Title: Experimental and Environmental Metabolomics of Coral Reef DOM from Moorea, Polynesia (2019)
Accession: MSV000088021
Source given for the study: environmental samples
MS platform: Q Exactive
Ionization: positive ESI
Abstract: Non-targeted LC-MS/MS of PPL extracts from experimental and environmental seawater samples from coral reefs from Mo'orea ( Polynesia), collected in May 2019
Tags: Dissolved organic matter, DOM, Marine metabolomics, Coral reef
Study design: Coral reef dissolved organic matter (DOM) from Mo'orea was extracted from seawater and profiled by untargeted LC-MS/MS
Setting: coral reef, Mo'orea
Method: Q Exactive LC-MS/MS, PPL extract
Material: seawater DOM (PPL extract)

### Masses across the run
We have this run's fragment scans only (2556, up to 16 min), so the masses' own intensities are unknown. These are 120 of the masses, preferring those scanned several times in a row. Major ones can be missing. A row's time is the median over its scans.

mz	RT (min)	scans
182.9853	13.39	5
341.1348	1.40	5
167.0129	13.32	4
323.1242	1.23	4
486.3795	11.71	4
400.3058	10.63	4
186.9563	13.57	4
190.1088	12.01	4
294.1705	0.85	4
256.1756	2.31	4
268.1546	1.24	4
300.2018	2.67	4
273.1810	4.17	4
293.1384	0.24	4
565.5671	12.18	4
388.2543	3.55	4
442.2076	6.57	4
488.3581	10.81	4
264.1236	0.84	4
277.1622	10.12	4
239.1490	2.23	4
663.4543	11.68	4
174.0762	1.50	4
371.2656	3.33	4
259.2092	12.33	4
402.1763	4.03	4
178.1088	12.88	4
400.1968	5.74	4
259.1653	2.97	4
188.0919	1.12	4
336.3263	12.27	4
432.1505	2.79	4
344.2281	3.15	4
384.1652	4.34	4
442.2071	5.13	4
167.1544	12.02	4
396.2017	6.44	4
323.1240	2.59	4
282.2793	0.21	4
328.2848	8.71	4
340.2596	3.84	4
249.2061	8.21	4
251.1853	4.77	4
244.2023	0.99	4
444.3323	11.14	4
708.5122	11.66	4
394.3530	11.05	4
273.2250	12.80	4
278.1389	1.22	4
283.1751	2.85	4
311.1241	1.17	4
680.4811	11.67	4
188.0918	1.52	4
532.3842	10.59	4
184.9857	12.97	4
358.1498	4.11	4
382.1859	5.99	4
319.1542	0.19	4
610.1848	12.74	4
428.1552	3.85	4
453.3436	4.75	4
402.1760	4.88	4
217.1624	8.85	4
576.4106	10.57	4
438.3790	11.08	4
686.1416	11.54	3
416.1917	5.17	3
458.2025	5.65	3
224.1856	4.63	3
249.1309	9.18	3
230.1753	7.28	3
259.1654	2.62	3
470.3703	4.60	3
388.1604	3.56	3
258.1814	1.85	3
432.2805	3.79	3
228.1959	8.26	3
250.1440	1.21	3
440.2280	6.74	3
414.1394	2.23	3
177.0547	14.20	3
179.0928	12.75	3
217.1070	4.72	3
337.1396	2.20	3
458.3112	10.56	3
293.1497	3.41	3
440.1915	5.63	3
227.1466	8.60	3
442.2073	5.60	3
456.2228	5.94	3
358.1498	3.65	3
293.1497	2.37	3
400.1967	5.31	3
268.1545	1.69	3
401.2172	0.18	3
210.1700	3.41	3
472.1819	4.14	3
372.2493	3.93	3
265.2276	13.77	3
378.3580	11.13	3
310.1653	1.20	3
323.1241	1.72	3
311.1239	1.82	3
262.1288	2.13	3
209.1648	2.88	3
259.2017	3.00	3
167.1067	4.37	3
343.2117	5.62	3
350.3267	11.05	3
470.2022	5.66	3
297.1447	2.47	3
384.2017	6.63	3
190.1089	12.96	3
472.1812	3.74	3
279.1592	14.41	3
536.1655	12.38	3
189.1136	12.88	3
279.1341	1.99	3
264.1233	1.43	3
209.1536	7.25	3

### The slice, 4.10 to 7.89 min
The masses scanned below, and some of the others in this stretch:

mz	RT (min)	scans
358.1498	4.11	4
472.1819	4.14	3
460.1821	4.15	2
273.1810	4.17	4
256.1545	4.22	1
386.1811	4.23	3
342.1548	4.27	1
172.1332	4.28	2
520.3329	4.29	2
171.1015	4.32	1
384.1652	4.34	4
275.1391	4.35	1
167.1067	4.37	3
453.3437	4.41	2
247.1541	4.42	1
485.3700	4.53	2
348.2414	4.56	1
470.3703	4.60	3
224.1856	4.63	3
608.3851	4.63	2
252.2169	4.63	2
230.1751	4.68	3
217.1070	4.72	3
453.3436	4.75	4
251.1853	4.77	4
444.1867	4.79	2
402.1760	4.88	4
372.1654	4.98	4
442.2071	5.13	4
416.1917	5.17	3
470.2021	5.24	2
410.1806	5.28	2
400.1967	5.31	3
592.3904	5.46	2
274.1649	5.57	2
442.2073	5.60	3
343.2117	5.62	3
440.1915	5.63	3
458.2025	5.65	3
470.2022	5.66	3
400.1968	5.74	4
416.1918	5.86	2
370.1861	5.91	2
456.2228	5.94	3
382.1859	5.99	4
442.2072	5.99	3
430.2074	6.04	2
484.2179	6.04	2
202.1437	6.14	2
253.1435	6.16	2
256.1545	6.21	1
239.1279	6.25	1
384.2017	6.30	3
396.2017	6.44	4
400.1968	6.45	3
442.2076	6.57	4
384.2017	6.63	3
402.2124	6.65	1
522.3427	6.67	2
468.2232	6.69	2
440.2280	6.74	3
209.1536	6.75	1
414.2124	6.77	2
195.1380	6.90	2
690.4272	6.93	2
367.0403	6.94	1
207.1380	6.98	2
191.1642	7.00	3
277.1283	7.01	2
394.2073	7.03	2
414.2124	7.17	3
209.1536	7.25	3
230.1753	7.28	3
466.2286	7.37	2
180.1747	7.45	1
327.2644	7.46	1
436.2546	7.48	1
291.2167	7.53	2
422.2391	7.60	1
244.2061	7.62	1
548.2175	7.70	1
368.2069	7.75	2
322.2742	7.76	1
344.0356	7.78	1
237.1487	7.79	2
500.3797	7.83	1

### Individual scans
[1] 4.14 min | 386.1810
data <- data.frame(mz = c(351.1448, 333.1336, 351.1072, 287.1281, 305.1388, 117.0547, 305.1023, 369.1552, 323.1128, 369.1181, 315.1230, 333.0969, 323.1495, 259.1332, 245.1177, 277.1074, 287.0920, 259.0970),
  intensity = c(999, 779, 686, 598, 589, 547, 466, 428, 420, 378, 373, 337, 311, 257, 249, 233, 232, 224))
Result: Ion C18H28NO8+, likely [M+NH4]+ of C18H24O8; structure open. (p = 0.97).
Assigned peaks: 369.1552 C18H25O8+ loss of NH3; 351.1448 C18H23O7+ loss of H2O + NH3; 333.1336 C18H21O6+ loss of 2 H2O + NH3; 323.1495 C17H23O6+ loss of CH5NO2; 323.1128 C16H19O7+; 315.1230 C18H19O5+; 305.1388 C17H21O5+; 305.1023 C16H17O6+; 287.1281 C17H19O4+; 287.0920 C16H15O5+; 277.1074 C15H17O5+; 259.1332 C16H19O3+; 259.0970 C15H15O4+; 245.1177 C15H17O3+; 117.0547 C5H9O3+

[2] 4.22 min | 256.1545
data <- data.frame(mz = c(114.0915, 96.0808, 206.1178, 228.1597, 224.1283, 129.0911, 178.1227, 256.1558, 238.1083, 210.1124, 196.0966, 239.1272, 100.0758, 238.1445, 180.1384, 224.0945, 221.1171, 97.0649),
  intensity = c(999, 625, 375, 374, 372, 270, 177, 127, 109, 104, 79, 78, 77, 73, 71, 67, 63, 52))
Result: The ion is C13H22NO4+. (p = 0.99).
Assigned peaks: 256.1558 C13H22NO4+ precursor; 239.1272 C13H19O4+ loss of NH3; 238.1445 C13H20NO3+ loss of H2O; 228.1597 C12H22NO3+ loss of CO; 224.1283 C12H18NO3+ loss of CH4O; 221.1171 C13H17O3+ loss of H2O + NH3; 210.1124 C11H16NO3+ loss of C2H6O; 206.1178 C12H16NO2+; 196.0966 C10H14NO3+ loss of C3H8O; 180.1384 C11H18NO+ loss of C2H4O3; 178.1227 C11H16NO+ loss of C2H6O3; 129.0911 C7H13O2+; 114.0915 C6H12NO+; 100.0758 C5H10NO+; 97.0649 C6H9O+; 96.0808 C6H10N+

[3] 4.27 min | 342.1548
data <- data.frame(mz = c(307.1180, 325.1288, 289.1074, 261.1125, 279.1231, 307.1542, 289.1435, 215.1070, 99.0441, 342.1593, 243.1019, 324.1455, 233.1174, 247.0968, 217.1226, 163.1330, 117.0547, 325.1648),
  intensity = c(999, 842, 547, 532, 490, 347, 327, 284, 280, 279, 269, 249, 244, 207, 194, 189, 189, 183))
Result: The ion is C16H24NO7+. (p = 1.00).
Assigned peaks: 325.1288 C16H21O7+ loss of NH3; 307.1180 C16H19O6+ loss of H2O + NH3; 289.1074 C16H17O5+ loss of 2 H2O + NH3; 279.1231 C15H19O5+ loss of CH5NO2; 261.1125 C15H17O4+; 247.0968 C14H15O4+; 243.1019 C15H15O3+; 233.1174 C14H17O3+; 217.1226 C14H17O2+; 215.1070 C14H15O2+; 163.1330 C8H19O3+; 117.0547 C5H9O3+; 99.0441 C5H7O2+

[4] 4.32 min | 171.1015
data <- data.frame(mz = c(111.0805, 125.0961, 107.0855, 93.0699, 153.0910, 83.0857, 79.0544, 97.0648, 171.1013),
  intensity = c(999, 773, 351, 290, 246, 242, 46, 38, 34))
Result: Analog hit: 3-phenyllactic acid | O=C(O)C(O)Cc1ccccc1 | [M+H]+ | delta +4.0313 | +H4. Ion C9H15O3+, neutral C9H14O3. Reads as four more hydrogens. The link is tentative.
Assigned peaks: 171.1013 C9H15O3+ precursor; 153.0910 C9H13O2+ loss of H2O; 125.0961 C8H13O+ loss of CH2O2; 111.0805 C7H11O+ loss of C2H4O2; 107.0855 C8H11+ loss of CH2O2 + H2O; 93.0699 C7H9+ loss of C2H6O3; 83.0857 C6H11+ loss of C3H4O3; 79.0544 C6H7+ loss of C3H8O3

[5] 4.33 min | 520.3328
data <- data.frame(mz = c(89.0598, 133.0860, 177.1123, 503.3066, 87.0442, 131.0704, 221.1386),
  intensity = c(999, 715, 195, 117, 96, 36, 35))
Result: undecaethylene glycol, C22H46O12, [M+NH4]+, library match (level 2). SMILES OCCOCCOCCOCCOCCOCCOCCOCCOCCOCCOCCO. Belongs to Organic oxygen compounds > Organooxygen compounds.
Assigned peaks: 503.3066 C22H47O12+ loss of NH3; 221.1386 C10H21O5+ (piece *CCOCCOCCOCCOCCO); 177.1123 C8H17O4+ (piece *CCOCCOCCOCCO); 133.0860 C6H13O3+ (piece *CCOCCOCCO); 131.0704 C6H11O3+; 89.0598 C4H9O2+ (piece *CCOCCO); 87.0442 C4H7O2+

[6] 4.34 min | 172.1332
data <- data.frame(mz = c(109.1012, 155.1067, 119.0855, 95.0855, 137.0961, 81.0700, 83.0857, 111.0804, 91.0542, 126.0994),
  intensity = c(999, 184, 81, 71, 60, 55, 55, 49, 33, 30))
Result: Ion C9H18NO2+, likely [M+NH4]+ of C9H14O2; structure open. (p = 0.83).
Assigned peaks: 155.1067 C9H15O2+ loss of NH3; 137.0961 C9H13O+ loss of H2O + NH3; 119.0855 C9H11+ loss of 2 H2O + NH3; 111.0804 C7H11O+ loss of C2H7NO; 109.1012 C8H13+ loss of CH5NO2; 95.0855 C7H11+ loss of C2H7NO2; 83.0857 C6H11+ loss of C3H7NO2; 81.0700 C6H9+ loss of C3H9NO2

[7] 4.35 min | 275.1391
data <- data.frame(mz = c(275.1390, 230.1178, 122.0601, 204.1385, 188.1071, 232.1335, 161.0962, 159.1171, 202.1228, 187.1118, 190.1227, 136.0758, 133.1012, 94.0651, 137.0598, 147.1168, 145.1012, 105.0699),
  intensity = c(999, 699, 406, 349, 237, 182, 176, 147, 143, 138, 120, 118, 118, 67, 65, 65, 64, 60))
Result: The ion is C15H19N2O3+. (p = 1.00).
Assigned peaks: 275.1390 C15H19N2O3+ precursor; 232.1335 C14H18NO2+ loss of HNCO; 230.1178 C14H16NO2+ loss of CH3NO; 204.1385 C13H18NO+ loss of C2HNO2; 202.1228 C13H16NO+ loss of C2H3NO2; 190.1227 C12H16NO+ loss of C3H3NO2; 188.1071 C12H14NO+ loss of C3H5NO2; 187.1118 C13H15O+ loss of C2H4N2O2; 161.0962 C11H13O+; 159.1171 C12H15+; 147.1168 C11H15+; 145.1012 C11H13+; 137.0598 C8H9O2+; 136.0758 C8H10NO+; 133.1012 C10H13+; 122.0601 C7H8NO+; 105.0699 C8H9+; 94.0651 C6H8N+

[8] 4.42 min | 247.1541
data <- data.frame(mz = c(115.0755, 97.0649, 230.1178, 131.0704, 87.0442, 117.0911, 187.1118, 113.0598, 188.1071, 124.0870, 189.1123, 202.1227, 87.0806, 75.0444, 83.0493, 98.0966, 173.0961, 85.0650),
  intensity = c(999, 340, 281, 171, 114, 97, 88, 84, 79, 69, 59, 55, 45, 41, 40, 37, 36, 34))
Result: Ion C12H23O5+, likely [M+H]+ of C12H22O5; structure open. (p = 0.72).
Assigned peaks: 189.1123 C9H17O4+ loss of C3H6O; 131.0704 C6H11O3+; 117.0911 C6H13O2+; 115.0755 C6H11O2+; 113.0598 C6H9O2+; 97.0649 C6H9O+; 87.0806 C5H11O+; 87.0442 C4H7O2+; 83.0493 C5H7O+; 75.0444 C3H7O2+

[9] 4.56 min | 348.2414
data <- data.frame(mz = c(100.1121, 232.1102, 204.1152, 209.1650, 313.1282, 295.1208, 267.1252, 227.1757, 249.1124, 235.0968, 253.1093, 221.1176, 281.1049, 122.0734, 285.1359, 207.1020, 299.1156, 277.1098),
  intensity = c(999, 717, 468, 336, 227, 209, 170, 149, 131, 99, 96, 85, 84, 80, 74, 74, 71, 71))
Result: Small ions: 100.1121 C6H14N+.

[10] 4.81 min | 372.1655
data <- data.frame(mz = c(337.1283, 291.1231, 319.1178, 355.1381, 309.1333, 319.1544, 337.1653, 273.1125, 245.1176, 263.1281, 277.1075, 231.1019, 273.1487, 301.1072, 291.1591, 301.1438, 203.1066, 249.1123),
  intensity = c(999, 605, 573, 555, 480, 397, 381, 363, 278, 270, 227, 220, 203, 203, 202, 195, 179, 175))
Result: Ion C17H26NO8+, likely [M+NH4]+ of C17H22O8; structure open. (p = 0.97).
Assigned peaks: 355.1381 C17H23O8+ loss of NH3; 337.1283 C17H21O7+ loss of H2O + NH3; 319.1178 C17H19O6+ loss of 2 H2O + NH3; 309.1333 C16H21O6+ loss of CH5NO2; 301.1072 C17H17O5+; 291.1231 C16H19O5+; 277.1075 C15H17O5+; 273.1125 C16H17O4+; 263.1281 C15H19O4+; 249.1123 C14H17O4+; 245.1176 C15H17O3+; 231.1019 C14H15O3+; 203.1066 C13H15O2+

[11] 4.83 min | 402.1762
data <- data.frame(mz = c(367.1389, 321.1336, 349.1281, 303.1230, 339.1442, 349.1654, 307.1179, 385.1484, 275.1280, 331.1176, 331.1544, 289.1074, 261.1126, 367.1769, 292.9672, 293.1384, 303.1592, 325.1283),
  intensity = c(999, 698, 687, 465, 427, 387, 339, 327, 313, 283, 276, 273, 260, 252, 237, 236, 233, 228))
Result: Ion C18H28NO9+, likely [M+NH4]+ of C18H24O9; structure open. (p = 0.96).
Assigned peaks: 385.1484 C18H25O9+ loss of NH3; 367.1389 C18H23O8+ loss of H2O + NH3; 349.1281 C18H21O7+ loss of 2 H2O + NH3; 339.1442 C17H23O7+ loss of CH5NO2; 331.1176 C18H19O6+; 325.1283 C16H21O7+ loss of C2H7NO2; 321.1336 C17H21O6+; 307.1179 C16H19O6+; 303.1230 C17H19O5+; 293.1384 C16H21O5+; 289.1074 C16H17O5+; 275.1280 C16H19O4+; 261.1126 C15H17O4+

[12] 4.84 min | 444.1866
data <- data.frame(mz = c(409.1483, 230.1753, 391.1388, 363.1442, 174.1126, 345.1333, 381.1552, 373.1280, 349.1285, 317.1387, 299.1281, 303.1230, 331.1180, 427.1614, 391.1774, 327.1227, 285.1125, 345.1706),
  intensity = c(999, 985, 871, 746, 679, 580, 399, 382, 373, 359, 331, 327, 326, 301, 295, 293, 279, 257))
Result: The ion is C20H30NO10+. (p = 0.99).
Assigned peaks: 427.1614 C20H27O10+ loss of NH3; 409.1483 C20H25O9+ loss of H2O + NH3; 391.1388 C20H23O8+ loss of 2 H2O + NH3; 381.1552 C19H25O8+ loss of CH5NO2; 373.1280 C20H21O7+; 363.1442 C19H23O7+; 349.1285 C18H21O7+; 345.1333 C19H21O6+; 331.1180 C18H19O6+; 327.1227 C19H19O5+; 317.1387 C18H21O5+; 303.1230 C17H19O5+; 299.1281 C18H19O4+; 285.1125 C17H17O4+; 230.1753 C12H24NO3+; 174.1126 C8H16NO3+

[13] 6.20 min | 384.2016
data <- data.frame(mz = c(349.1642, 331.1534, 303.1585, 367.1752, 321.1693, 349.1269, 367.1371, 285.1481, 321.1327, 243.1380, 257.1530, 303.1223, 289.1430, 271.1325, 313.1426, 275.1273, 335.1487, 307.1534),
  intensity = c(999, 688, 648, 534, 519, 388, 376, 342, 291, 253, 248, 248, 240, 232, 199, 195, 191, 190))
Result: Ion C19H30NO7+, likely [M+NH4]+ of C19H26O7; structure open. (p = 0.99).
Assigned peaks: 367.1752 C19H27O7+ loss of NH3; 349.1642 C19H25O6+ loss of H2O + NH3; 335.1487 C18H23O6+; 331.1534 C19H23O5+ loss of 2 H2O + NH3; 321.1693 C18H25O5+ loss of CH5NO2; 321.1327 C17H21O6+; 313.1426 C19H21O4+; 307.1534 C17H23O5+ loss of C2H7NO2; 303.1585 C18H23O4+; 303.1223 C17H19O5+; 289.1430 C17H21O4+; 285.1481 C18H21O3+; 275.1273 C16H19O4+; 271.1325 C17H19O3+; 257.1530 C17H21O2+; 243.1380 C16H19O2+

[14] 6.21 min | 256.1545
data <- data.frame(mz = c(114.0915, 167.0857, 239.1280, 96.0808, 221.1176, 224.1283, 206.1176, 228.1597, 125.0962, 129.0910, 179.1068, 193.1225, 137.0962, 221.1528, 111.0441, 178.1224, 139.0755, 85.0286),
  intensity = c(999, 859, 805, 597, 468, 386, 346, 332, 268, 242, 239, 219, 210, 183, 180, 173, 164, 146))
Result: The ion is C13H22NO4+. (p = 0.97).
Assigned peaks: 239.1280 C13H19O4+ loss of NH3; 228.1597 C12H22NO3+ loss of CO; 224.1283 C12H18NO3+ loss of CH4O; 221.1176 C13H17O3+ loss of H2O + NH3; 206.1176 C12H16NO2+; 193.1225 C12H17O2+ loss of CH5NO2; 179.1068 C11H15O2+ loss of C2H7NO2; 178.1224 C11H16NO+ loss of C2H6O3; 167.0857 C13H11+; 139.0755 C8H11O2+; 137.0962 C9H13O+; 129.0910 C7H13O2+; 125.0962 C8H13O+; 111.0441 C6H7O2+; 85.0286 C4H5O2+

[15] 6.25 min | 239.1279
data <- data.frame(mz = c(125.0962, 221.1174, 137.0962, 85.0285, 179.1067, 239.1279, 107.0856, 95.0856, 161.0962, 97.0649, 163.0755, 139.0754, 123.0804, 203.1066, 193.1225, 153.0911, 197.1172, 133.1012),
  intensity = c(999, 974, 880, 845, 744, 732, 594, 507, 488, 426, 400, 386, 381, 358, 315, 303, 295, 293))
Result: The ion is C13H19O4+. (p = 1.00).
Assigned peaks: 239.1279 C13H19O4+ precursor; 221.1174 C13H17O3+ loss of H2O; 203.1066 C13H15O2+ loss of 2 H2O; 197.1172 C11H17O3+ loss of C2H2O; 193.1225 C12H17O2+ loss of CH2O2; 179.1067 C11H15O2+ loss of C2H4O2; 163.0755 C10H11O2+ loss of C3H8O2; 161.0962 C11H13O+ loss of C2H6O3; 153.0911 C9H13O2+ loss of C4H6O2; 139.0754 C8H11O2+; 137.0962 C9H13O+; 133.1012 C10H13+; 125.0962 C8H13O+; 123.0804 C8H11O+; 107.0856 C8H11+; 97.0649 C6H9O+; 95.0856 C7H11+; 85.0285 C4H5O2+

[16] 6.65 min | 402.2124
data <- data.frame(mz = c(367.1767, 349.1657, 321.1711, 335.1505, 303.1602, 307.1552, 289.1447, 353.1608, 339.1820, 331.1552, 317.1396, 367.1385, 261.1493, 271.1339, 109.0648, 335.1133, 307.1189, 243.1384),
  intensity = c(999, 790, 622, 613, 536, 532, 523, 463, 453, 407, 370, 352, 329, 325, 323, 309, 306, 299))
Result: Ion C19H32NO8+, likely [M+NH4]+ of C19H28O8; structure open. (p = 0.97).
Assigned peaks: 353.1608 C18H25O7+; 349.1657 C19H25O6+ loss of 2 H2O + NH3; 331.1552 C19H23O5+; 307.1552 C17H23O5+; 303.1602 C18H23O4+; 271.1339 C17H19O3+; 261.1493 C16H21O3+; 243.1384 C16H19O2+; 109.0648 C7H9O+

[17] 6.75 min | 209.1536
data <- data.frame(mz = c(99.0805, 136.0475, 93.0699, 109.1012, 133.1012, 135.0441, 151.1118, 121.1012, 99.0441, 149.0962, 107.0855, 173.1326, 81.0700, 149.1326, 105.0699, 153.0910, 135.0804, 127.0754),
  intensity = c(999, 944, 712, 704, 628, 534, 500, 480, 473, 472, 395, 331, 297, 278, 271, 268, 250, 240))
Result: Ion C13H21O2+, likely [M+H]+ of C13H20O2; structure open. (p = 0.78).
Assigned peaks: 173.1326 C13H17+ loss of 2 H2O; 153.0910 C9H13O2+ loss of C4H8; 151.1118 C10H15O+ loss of C3H6O; 149.1326 C11H17+ loss of C2H4O2; 149.0962 C10H13O+ loss of C3H8O; 135.0804 C9H11O+ loss of C4H10O; 133.1012 C10H13+ loss of C3H8O2; 127.0754 C7H11O2+ loss of C6H10; 121.1012 C9H13+ loss of C4H8O2; 109.1012 C8H13+; 107.0855 C8H11+; 105.0699 C8H9+; 99.0805 C6H11O+; 99.0441 C5H7O2+; 93.0699 C7H9+; 81.0700 C6H9+

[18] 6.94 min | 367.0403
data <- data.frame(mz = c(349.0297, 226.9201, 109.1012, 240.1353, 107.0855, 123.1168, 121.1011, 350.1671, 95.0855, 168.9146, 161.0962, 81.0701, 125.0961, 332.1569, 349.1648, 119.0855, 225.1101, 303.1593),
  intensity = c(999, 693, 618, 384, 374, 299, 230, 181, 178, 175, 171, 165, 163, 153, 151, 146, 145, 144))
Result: Mass differences fit H2O to 349.0297. Small ions: 125.0961 C8H13O+, 123.1168 C9H15+, 121.1011 C9H13+, 119.0855 C9H11+, 109.1012 C8H13+, 107.0855 C8H11+, 95.0855 C7H11+, 81.0701 C6H9+. Tentative formulas, best first: C14H16BrN4O3+ 0.27.

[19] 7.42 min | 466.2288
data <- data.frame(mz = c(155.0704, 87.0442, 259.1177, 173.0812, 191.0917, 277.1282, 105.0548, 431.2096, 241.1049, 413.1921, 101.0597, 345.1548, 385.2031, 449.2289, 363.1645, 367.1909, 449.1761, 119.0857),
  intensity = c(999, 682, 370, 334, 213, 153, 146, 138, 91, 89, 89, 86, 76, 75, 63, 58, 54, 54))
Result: [M+NH4]+ of C20H32O11, probably CC(O)CC(=O)OC(C)CC(=O)OC(C)CC(=O)OC(C)CC(=O)OC(C)CC(=O)O. (p = 0.71). Class: Carboxylic acids and derivatives.
Structure candidates for C20H32O11 [M+NH4]+, most likely first: CC(O)CC(=O)OC(C)CC(=O)OC(C)CC(=O)OC(C)CC(=O)OC(C)CC(=O)O 0.71; not listed 0.29
Assigned peaks: 363.1645 C16H27O9+; 345.1548 C16H25O8+; 277.1282 C12H21O7+; 259.1177 C12H19O6+; 191.0917 C8H15O5+; 173.0812 C8H13O4+; 155.0704 C8H11O3+; 119.0857 C9H11+; 105.0548 C4H9O3+; 101.0597 C5H9O2+; 87.0442 C4H7O2+

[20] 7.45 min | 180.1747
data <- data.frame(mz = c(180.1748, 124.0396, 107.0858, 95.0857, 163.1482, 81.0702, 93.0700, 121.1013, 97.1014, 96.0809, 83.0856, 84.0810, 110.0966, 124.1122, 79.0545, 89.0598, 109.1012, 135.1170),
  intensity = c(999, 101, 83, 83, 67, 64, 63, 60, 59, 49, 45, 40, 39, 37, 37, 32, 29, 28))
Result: The ion is C12H22N+. Possibly formed in the source. (p = 1.00).
Assigned peaks: 180.1748 C12H22N+ precursor; 163.1482 C12H19+ loss of NH3; 135.1170 C10H15+ loss of C2H7N; 124.1122 C8H14N+ loss of C4H8; 121.1013 C9H13+ loss of C3H9N; 110.0966 C7H12N+ loss of C5H10; 109.1012 C8H13+ loss of C4H9N; 107.0858 C8H11+ loss of C4H11N; 97.1014 C7H13+ loss of C5H9N; 96.0809 C6H10N+ loss of C6H12; 95.0857 C7H11+ loss of C5H11N; 93.0700 C7H9+ loss of C5H13N; 84.0810 C5H10N+ loss of C7H12; 83.0856 C6H11+ loss of C6H11N; 81.0702 C6H9+ loss of C6H13N; 79.0545 C6H7+

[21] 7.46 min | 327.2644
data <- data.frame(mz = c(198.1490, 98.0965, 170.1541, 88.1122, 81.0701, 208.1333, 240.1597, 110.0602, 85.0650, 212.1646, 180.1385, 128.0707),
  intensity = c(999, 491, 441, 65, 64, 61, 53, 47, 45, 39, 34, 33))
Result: Ion C18H35N2O3+, likely [M+H]+ of C18H34N2O3; structure open. (p = 0.88).
Assigned peaks: 240.1597 C13H22NO3+ loss of C5H13N; 198.1490 C11H20NO2+; 170.1541 C10H20NO+; 110.0602 C6H8NO+; 98.0965 C6H12N+; 88.1122 C5H14N+; 85.0650 C5H9O+; 81.0701 C6H9+

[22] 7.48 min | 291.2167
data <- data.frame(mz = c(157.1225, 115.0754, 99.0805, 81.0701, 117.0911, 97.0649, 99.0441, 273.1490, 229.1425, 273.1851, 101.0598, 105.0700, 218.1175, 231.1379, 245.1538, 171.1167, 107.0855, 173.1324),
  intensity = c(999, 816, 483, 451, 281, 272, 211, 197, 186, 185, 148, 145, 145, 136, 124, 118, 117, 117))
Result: Ion C15H31O5+, likely [M+H]+ of C15H30O5; structure open. (p = 0.83).
Assigned peaks: 173.1324 C13H17+; 157.1225 C9H17O2+; 117.0911 C6H13O2+; 115.0754 C6H11O2+; 107.0855 C8H11+; 105.0700 C8H9+; 101.0598 C5H9O2+; 99.0805 C6H11O+; 99.0441 C5H7O2+; 97.0649 C6H9O+; 81.0701 C6H9+

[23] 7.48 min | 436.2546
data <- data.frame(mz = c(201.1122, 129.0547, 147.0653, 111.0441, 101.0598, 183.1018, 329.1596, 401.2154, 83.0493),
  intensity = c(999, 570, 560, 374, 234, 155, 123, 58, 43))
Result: [M+NH4]+ of C20H34O9; best candidate, uncertain: (AA-BD)2 linear, O=C(O)CCCCC(=O)OCCCCOC(=O)CCCCC(=O)OCCCCO. (p = 0.63). Class: Hydroxy acids and derivatives.
Structure candidates for C20H34O9 [M+NH4]+, most likely first: (AA-BD)2 linear, O=C(O)CCCCC(=O)OCCCCOC(=O)CCCCC(=O)OCCCCO 0.63; not listed 0.37
Assigned peaks: 201.1122 C10H17O4+; 183.1018 C10H15O3+; 147.0653 C6H11O4+; 129.0547 C6H9O3+; 111.0441 C6H7O2+; 101.0598 C5H9O2+; 83.0493 C5H7O+

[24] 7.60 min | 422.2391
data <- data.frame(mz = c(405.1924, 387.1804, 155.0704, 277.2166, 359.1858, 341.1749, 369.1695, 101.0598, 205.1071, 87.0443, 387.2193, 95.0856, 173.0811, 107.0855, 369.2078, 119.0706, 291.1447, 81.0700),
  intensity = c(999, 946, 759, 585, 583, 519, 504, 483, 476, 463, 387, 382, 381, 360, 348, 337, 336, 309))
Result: Tentative composition C19H36NO9+. This ion alone may not settle the call. (p = 0.79).
Assigned peaks: 291.1447 C13H23O7+; 277.2166 C18H29O2+; 205.1071 C9H17O5+; 173.0811 C8H13O4+; 155.0704 C8H11O3+; 119.0706 C5H11O3+; 107.0855 C8H11+; 101.0598 C5H9O2+; 95.0856 C7H11+; 87.0443 C4H7O2+; 81.0700 C6H9+

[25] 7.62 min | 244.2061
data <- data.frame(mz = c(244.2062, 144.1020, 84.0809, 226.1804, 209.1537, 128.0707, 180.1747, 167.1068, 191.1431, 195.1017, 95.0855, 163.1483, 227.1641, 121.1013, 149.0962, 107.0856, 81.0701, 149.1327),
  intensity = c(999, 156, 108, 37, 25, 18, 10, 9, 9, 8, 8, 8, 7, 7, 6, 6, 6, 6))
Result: Small ions: 163.1483 C12H19+, 95.0855 C7H11+, 84.0809 C5H10N+. Commonly read as 84.0809 (lysine or pipecolate immonium), though other structures fit.

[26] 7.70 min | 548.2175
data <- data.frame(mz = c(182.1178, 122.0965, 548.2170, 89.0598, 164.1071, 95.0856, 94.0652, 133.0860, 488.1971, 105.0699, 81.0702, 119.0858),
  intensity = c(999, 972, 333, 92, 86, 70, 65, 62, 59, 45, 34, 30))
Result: Small ions: 164.1071 C10H14NO+, 133.0860 C6H13O3+, 122.0965 C8H12N+, 95.0856 C7H11+, 94.0652 C6H8N+, 89.0598 C4H9O2+. Tentative formulas, best first: C24H40NO9P2+ 0.45; C20H38NO16+ 0.34.

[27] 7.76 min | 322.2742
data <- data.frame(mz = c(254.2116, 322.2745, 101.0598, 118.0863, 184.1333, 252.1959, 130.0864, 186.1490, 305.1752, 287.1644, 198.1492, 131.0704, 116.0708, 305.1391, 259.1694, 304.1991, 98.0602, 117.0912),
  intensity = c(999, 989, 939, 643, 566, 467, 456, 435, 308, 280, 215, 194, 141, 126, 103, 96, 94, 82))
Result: Ion C20H36NO2+, likely [M+H]+ of C20H35NO2; structure open. (p = 0.80).
Assigned peaks: 322.2745 C20H36NO2+ precursor; 254.2116 C15H28NO2+ loss of C5H8; 252.1959 C15H26NO2+ loss of C5H10; 198.1492 C11H20NO2+; 186.1490 C10H20NO2+; 184.1333 C10H18NO2+; 130.0864 C6H12NO2+; 118.0863 C5H12NO2+; 117.0912 C6H13O2+; 116.0708 C5H10NO2+; 101.0598 C5H9O2+; 98.0602 C5H8NO+

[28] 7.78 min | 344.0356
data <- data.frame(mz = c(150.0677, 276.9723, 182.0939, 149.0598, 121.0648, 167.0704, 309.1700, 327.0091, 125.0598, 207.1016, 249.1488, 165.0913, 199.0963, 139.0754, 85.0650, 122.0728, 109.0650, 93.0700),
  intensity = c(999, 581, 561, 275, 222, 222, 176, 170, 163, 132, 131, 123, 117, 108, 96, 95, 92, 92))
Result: Mass differences fit NH3 to 327.0091. Small ions: 125.0598 C7H9O2+, 121.0648 C8H9O+, 109.0650 C7H9O+, 93.0700 C7H9+, 85.0650 C5H9O+. Tentative formulas, best first: C14H15ClNO5S+ 0.37.

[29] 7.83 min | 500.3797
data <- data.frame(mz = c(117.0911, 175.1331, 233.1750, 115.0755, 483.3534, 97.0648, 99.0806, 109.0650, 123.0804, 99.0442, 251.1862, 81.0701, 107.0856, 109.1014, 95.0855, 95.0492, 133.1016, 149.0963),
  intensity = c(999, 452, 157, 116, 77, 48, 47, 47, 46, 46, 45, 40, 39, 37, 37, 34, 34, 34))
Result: [M+NH4]+ of C24H50O9, probably PPG (8), CC(O)COC(C)COC(C)COC(C)COC(C)COC(C)COC(C)COC(C)CO. (p = 0.73). Class: Organooxygen compounds.
Structure candidates for C24H50O9 [M+NH4]+, most likely first: PPG (8), CC(O)COC(C)COC(C)COC(C)COC(C)COC(C)COC(C)COC(C)CO 0.73; OCCCOCCCOCCCOCCCOCCCOCCCOCCCOCCCO 0.05; CC(O)COC(C)COC(C)COC(C)COCC(C)OCC(C)OCC(C)OCC(C)O 0.04; not listed 0.18
Assigned peaks: 483.3534 C24H51O9+ loss of NH3; 251.1862 C12H27O5+; 233.1750 C12H25O4+; 175.1331 C9H19O3+; 123.0804 C8H11O+; 117.0911 C6H13O2+; 115.0755 C6H11O2+; 109.0650 C7H9O+; 99.0806 C6H11O+; 99.0442 C5H7O2+; 97.0648 C6H9O+; 81.0701 C6H9+

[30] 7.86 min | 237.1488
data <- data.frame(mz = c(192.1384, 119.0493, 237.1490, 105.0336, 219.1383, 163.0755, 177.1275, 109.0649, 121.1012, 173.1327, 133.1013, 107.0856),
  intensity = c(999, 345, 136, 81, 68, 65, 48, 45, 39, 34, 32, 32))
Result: Ion C14H21O3+, likely [M+H]+ of C14H20O3; structure open. Some main peaks are unassigned, so the spectrum may be mixed.

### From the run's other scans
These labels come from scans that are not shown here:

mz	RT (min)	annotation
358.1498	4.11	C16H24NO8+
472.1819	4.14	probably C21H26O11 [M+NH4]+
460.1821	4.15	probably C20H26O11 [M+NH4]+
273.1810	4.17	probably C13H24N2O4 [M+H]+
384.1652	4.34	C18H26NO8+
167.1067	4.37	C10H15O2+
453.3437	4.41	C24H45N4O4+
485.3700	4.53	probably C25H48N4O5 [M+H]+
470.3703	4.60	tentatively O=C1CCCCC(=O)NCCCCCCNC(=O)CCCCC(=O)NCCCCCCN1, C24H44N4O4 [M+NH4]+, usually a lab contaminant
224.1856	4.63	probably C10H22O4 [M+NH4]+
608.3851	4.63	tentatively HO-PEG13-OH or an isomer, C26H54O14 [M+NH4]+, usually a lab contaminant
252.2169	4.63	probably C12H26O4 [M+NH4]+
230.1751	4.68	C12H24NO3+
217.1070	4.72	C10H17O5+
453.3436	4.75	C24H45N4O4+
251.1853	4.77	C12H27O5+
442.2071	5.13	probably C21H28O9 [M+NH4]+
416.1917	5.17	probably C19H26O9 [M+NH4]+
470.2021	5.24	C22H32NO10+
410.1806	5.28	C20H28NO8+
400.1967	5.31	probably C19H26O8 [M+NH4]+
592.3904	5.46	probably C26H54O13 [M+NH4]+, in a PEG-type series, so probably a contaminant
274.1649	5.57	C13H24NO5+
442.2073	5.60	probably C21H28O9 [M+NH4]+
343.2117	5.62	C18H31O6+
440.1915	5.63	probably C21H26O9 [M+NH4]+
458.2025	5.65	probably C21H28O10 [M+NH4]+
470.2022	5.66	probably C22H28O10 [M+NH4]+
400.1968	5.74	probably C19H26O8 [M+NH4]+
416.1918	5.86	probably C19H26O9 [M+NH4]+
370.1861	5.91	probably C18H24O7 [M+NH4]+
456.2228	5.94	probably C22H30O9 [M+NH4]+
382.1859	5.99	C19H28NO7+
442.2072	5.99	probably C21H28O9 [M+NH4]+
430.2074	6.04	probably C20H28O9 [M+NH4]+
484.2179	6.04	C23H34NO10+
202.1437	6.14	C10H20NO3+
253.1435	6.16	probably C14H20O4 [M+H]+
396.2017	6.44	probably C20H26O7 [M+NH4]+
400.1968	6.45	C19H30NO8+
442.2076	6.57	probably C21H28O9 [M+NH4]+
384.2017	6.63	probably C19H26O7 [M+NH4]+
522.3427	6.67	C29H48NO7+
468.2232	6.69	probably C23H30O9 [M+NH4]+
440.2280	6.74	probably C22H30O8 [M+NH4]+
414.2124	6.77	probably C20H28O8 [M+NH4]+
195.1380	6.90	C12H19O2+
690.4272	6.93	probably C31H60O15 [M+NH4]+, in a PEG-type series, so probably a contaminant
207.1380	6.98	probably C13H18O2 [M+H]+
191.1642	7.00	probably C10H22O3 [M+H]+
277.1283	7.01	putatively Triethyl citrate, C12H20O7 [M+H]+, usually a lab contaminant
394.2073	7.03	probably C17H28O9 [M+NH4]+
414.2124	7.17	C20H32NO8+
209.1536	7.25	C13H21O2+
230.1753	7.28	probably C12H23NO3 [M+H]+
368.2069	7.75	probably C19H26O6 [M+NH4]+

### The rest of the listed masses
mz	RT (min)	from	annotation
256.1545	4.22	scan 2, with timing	probably [M+H-NH3]+ of the molecule that gives 273.1810 (C13H24N2O4)
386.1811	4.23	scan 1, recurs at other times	probably C18H24O8 [M+NH4]+ (perhaps background, or a peak's tail)
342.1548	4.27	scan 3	C16H24NO7+
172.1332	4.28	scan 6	probably C9H14O2 [M+NH4]+
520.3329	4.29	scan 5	putatively undecaethylene glycol, C22H46O12 [M+NH4]+, usually a lab contaminant
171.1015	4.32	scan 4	probably C9H14O3 [M+H]+
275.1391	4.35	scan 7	C15H19N2O3+
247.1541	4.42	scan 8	probably C12H22O5 [M+H]+
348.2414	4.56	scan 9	no label
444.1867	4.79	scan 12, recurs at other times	C20H30NO10+ (perhaps background, or a peak's tail)
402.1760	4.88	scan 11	probably C18H24O9 [M+NH4]+
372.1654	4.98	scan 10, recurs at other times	probably C17H22O8 [M+NH4]+ (perhaps background, or a peak's tail)
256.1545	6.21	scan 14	C13H22NO4+
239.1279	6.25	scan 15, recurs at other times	C13H19O4+ (perhaps background, or a peak's tail)
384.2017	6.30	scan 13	probably C19H26O7 [M+NH4]+
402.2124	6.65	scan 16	probably C19H28O8 [M+NH4]+
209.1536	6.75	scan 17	probably C13H20O2 [M+H]+
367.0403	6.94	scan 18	no label
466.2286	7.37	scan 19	likely CC(O)CC(=O)OC(C)CC(=O)OC(C)CC(=O)OC(C)CC(=O)OC(C)CC(=O)O, C20H32O11 [M+NH4]+
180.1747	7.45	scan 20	C12H22N+
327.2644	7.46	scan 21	probably C18H34N2O3 [M+H]+
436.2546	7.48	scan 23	tentatively (AA-BD)2 linear, C20H34O9 [M+NH4]+, usually a lab contaminant
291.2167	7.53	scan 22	probably C15H30O5 [M+H]+
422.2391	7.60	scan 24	tentatively C19H36NO9+
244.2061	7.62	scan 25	no label
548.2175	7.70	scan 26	no label
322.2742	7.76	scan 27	probably C20H35NO2 [M+H]+
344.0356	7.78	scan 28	no label
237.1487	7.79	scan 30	probably C14H20O3 [M+H]+ (the spectrum may be mixed)
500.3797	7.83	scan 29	likely PPG (8), C24H50O9 [M+NH4]+, usually a lab contaminant

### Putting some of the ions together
- At 4.17 min, 2 masses probably come from one molecule, C13H24N2O4: 273.1810 [M+H]+ and 256.1545 [M+H-NH3]+.